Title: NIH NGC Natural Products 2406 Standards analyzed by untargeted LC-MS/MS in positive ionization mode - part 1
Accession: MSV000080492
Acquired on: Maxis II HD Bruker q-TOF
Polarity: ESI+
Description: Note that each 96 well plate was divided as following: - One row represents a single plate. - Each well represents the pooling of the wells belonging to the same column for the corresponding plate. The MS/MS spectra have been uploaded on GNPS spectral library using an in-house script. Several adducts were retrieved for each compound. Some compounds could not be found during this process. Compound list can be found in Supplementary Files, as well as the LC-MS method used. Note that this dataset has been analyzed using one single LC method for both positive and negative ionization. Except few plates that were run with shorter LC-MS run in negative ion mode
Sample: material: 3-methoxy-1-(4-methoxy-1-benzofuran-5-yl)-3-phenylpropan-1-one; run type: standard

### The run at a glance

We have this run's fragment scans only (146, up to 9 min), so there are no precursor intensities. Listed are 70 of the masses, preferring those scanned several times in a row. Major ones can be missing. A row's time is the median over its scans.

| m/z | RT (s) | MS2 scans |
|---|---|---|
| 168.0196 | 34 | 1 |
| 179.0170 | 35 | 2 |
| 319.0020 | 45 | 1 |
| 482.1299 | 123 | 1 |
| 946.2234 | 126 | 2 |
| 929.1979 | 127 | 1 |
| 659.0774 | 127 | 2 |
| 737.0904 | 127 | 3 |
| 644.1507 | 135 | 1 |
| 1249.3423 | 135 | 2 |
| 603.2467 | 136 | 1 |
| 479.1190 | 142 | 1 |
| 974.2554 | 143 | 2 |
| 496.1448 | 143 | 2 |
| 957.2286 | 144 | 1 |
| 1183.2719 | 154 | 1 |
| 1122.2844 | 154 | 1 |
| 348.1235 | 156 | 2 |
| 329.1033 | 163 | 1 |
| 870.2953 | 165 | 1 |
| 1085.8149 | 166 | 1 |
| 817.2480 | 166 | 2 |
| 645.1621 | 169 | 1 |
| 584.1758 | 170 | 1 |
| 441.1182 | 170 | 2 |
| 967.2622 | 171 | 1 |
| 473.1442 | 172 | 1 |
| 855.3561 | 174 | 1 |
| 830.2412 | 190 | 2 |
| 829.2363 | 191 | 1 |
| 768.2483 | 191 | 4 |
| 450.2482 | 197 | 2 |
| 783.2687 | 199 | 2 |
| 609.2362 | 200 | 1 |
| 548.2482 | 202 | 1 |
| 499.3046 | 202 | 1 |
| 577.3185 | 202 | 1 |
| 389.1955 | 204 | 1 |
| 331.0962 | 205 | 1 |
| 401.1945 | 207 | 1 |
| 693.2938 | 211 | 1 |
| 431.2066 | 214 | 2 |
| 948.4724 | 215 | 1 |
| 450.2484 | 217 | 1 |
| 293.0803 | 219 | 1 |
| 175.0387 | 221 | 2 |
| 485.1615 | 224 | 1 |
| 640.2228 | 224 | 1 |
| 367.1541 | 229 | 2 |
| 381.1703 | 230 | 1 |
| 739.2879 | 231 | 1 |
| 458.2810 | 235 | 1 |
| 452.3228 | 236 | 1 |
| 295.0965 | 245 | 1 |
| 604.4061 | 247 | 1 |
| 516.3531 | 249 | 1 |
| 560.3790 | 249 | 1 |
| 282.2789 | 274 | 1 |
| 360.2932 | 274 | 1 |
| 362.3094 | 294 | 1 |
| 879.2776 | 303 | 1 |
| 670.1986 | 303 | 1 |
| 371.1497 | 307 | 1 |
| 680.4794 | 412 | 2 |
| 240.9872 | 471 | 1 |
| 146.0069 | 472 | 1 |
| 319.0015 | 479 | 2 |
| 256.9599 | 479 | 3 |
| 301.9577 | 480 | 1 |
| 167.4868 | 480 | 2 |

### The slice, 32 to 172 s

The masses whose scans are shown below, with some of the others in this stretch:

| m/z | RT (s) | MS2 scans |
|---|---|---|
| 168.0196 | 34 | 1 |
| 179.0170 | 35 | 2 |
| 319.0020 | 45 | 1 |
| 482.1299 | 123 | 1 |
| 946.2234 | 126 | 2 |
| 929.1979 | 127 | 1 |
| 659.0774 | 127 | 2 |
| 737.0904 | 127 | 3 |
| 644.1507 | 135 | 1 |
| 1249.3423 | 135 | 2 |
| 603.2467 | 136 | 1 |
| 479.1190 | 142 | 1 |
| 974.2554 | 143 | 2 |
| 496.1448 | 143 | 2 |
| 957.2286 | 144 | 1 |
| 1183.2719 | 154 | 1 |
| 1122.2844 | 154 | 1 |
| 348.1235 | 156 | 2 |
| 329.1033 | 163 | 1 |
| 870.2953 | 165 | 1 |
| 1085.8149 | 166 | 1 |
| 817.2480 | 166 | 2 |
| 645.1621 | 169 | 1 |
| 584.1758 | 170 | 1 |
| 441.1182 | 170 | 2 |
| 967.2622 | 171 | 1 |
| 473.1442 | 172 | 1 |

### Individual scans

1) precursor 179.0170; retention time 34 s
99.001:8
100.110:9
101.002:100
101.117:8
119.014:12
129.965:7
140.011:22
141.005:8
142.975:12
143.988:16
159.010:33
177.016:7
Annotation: Tentative composition C4H12NaO2S2+. A better scan would help confirm this. Estimated probability 0.65.

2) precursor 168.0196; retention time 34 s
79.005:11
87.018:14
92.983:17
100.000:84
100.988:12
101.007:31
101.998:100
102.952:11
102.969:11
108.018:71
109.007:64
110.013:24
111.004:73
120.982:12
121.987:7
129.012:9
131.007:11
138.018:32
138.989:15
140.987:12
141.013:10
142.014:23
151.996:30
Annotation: Reads as magnesium adduct ion (MgC5H8N2OS+). Estimated probability 0.67.

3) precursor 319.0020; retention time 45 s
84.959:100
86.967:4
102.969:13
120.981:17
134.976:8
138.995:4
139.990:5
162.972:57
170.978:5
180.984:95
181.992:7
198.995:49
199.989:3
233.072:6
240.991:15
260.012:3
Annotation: Likely inorganic or metal-containing ion. Estimated probability 0.80.

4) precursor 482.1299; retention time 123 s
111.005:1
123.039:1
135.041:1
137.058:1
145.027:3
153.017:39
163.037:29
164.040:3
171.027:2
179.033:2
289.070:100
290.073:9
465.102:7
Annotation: Assigned ions: 465.102 C21H21O12+, 289.070 C15H13O6+, 163.037 C9H7O3+, 153.017 C7H5O4+. [M+NH4]+ of C21H20O12: eriodictoyl-7-O-beta-D-glucopyranosiduronic acid, O=C1CC(c2ccc(O)c(O)c2)Oc2cc(OC3OC(C(=O)O)C(O)C(O)C3O)cc(O)c21, or an isomer much like it. Estimated probability 1.00.
Ranked candidates for C21H20O12 [M+NH4]+: 0.12 eriodictoyl-7-O-beta-D-glucopyranosiduronic acid, O=C1CC(c2ccc(O)c(O)c2)Oc2cc(OC3OC(C(=O)O)C(O)C(O)C3O)cc(O)c21 | 0.88 something else

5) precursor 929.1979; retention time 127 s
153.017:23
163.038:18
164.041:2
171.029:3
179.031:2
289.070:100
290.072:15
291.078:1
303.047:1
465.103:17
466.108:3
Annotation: Comes out with scan 4, and the two masses fit one molecule, C21H20O12, as [M+NH4]+ there and [2M+H]+ here. The ion is then C42H41O24+.

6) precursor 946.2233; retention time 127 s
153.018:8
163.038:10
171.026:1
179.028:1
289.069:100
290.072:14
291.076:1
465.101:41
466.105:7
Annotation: Appears at about the same time as scan 4, and the two masses fit one molecule, C21H20O12, as [M+NH4]+ there and [2M+NH4]+ here. The ion is then C42H44NO24+.

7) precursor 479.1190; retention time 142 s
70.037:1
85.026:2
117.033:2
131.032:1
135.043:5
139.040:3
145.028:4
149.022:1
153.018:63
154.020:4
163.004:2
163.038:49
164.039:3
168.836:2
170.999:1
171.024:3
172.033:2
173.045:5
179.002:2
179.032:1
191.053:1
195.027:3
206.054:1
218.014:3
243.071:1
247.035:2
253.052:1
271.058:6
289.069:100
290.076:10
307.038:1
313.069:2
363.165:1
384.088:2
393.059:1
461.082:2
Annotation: Ion formula C22H23O12+; adduct and structure open. Estimated probability 0.99.

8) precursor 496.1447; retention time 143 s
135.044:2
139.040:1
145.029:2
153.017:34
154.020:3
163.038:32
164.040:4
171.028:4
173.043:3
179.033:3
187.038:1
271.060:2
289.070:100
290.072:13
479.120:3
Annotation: Tentatively Eriodictyol 7-O-methylglucuronide, COC(=O)C1OC(Oc2cc(O)c3c(c2)OC(c2ccc(O)c(O)c2)CC3=O)C(O)C(O)C1O or a related isomer (C22H22O12, [M+NH4]+). Estimated probability 0.52.
Ranked candidates for C22H22O12 [M+NH4]+: 0.21 Eriodictyol 7-O-methylglucuronide, COC(=O)C1OC(Oc2cc(O)c3c(c2)OC(c2ccc(O)c(O)c2)CC3=O)C(O)C(O)C1O | 0.15 COC(=O)C1OC(Oc2cc(O)c3c(c2)OC(c2cc(O)cc(O)c2)CC3=O)C(O)C(O)C1O | 0.64 something else

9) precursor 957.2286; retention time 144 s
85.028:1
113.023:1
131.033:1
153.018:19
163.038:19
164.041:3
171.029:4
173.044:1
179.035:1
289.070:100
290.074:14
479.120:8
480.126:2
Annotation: Appears at about the same time as scan 8, and the two masses fit one molecule, C22H22O12, as [M+NH4]+ there and [2M+H]+ here. That would make the ion C44H45O24+.
Ranked candidates for C22H22O12 [2M+H]+: 0.08 Isorhamnetin-3-O-glucoside, COc1cc(-c2oc3cc(O)cc(O)c3c(=O)c2OC2OC(CO)C(O)C(O)C2O)ccc1O | 0.04 Rhamnetin 3-galactoside, COc1cc(O)c2c(=O)c(OC3OC(CO)C(O)C(O)C3O)c(-c3ccc(O)c(O)c3)oc2c1 | 0.88 something else

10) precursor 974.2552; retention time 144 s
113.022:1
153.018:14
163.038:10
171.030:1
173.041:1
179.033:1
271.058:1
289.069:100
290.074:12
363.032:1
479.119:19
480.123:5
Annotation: Comes out with scan 8, and the two masses fit one molecule, C22H22O12, as [M+NH4]+ there and [2M+NH4]+ here. Tentatively Eriodictyol 7-O-methylglucuronide, COC(=O)C1OC(Oc2cc(O)c3c(c2)OC(c2ccc(O)c(O)c2)CC3=O)C(O)C(O)C1O or a related isomer (C22H22O12, [2M+NH4]+). Estimated probability 0.51. Likely class: Flavonoids. This ion alone may not settle the call.

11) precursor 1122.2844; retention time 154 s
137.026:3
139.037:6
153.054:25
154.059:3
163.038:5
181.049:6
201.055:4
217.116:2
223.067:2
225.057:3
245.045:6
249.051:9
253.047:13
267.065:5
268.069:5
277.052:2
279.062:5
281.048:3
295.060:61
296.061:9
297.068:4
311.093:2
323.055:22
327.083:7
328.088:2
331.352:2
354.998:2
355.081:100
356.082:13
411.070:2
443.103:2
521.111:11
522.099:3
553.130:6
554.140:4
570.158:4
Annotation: C56H52NO24+; most likely C56H48O24 as [M+NH4]+. No structure assigned. Estimated probability 0.71.

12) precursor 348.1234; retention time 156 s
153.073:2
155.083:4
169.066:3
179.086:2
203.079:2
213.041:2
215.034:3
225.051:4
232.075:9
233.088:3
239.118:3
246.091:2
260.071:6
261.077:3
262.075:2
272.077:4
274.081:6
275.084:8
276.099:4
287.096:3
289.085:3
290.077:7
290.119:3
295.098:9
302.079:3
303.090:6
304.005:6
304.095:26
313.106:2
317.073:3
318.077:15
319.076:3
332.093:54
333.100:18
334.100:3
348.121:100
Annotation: Ion formula C21H18NO4+; adduct and structure open. Estimated probability 1.00.

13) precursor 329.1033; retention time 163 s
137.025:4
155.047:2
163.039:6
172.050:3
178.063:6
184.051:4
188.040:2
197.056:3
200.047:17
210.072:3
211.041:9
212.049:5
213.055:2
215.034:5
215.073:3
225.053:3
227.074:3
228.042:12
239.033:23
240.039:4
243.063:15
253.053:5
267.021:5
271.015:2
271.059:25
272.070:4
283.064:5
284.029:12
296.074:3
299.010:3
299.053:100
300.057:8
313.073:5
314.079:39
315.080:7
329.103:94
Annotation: Assigned product ions: 299.053 C16H11O6+, 271.059 C15H11O5+, 243.063 C14H11O4+, 211.041 C13H7O3+. C18H17O6+; most likely C18H16O6 as [M+H]+. No structure assigned. Estimated probability 0.90.
Ranked candidates for C18H16O6 [M+H]+: 0.34 7-Hydroxy-2',4',5'-trimethoxyisoflavone, COc1cc(OC)c(-c2coc3cc(O)ccc3c2=O)cc1OC | 0.66 something else

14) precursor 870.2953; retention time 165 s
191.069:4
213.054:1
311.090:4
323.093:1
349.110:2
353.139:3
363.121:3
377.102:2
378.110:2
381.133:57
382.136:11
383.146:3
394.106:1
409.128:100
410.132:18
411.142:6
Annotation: Tentative composition C46H48NO16+. This ion alone may not settle the call. Estimated probability 0.89.

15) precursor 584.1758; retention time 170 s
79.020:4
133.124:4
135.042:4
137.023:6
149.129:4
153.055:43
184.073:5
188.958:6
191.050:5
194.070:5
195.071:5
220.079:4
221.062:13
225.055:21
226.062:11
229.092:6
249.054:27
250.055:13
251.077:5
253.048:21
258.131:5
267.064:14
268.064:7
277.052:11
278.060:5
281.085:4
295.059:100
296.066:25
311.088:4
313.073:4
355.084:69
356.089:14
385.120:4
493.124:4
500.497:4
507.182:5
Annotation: Fragments: 295.059 C17H11O5+, 253.048 C15H9O4+, 249.054 C16H9O3+, 153.055 C8H9O3+. Tentative composition C29H30NO12+. Estimated probability 0.89.

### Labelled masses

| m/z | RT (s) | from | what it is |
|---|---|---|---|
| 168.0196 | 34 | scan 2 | probably a magnesium adduct ion |
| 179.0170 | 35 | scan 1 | tentatively C4H12NaO2S2+ |
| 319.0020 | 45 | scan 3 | probably an inorganic or metal-containing ion |
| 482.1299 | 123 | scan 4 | eriodictoyl-7-O-beta-D-glucopyranosiduronic acid or an isomer, C21H20O12 [M+NH4]+ |
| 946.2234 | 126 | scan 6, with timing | probably [2M+NH4]+ of the molecule that gives 482.1299 (C21H20O12) |
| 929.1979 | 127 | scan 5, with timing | probably [2M+H]+ of the molecule that gives 482.1299 (C21H20O12) |
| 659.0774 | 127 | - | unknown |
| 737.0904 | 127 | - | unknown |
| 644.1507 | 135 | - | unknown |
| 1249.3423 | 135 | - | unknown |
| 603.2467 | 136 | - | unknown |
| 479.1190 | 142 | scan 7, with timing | probably [M+H]+ of the molecule that gives 496.1448 (tentatively Eriodictyol 7-O-methylglucuronide or an isomer) |
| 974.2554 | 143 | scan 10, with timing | probably [2M+NH4]+ of the molecule that gives 496.1448 (tentatively Eriodictyol 7-O-methylglucuronide or an isomer) |
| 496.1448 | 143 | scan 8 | tentatively Eriodictyol 7-O-methylglucuronide or an isomer, C22H22O12 [M+NH4]+ |
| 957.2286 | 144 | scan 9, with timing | probably [2M+H]+ of the molecule that gives 496.1448 (tentatively Eriodictyol 7-O-methylglucuronide or an isomer) |
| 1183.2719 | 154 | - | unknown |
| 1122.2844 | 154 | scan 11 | probably C56H48O24 [M+NH4]+ |
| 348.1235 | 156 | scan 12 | C21H18NO4+ |
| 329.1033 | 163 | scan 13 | probably C18H16O6 [M+H]+ |
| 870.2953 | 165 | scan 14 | tentatively C46H48NO16+ |
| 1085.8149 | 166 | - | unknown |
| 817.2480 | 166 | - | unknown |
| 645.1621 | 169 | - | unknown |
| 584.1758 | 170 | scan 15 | tentatively C29H30NO12+ |
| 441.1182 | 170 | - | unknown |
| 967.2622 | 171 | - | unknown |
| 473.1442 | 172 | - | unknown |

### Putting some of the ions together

- At 123 s, 3 masses probably come from one molecule, eriodictoyl-7-O-beta-D-glucopyranosiduronic acid or an isomer (C21H20O12): 482.1299 [M+NH4]+, 929.1979 [2M+H]+ and 946.2234 [2M+NH4]+.
- At 143 s, 4 masses probably come from one molecule, tentatively Eriodictyol 7-O-methylglucuronide or an isomer (C22H22O12): 496.1448 [M+NH4]+, 479.1190 [M+H]+, 957.2286 [2M+H]+ and 974.2554 [2M+NH4]+.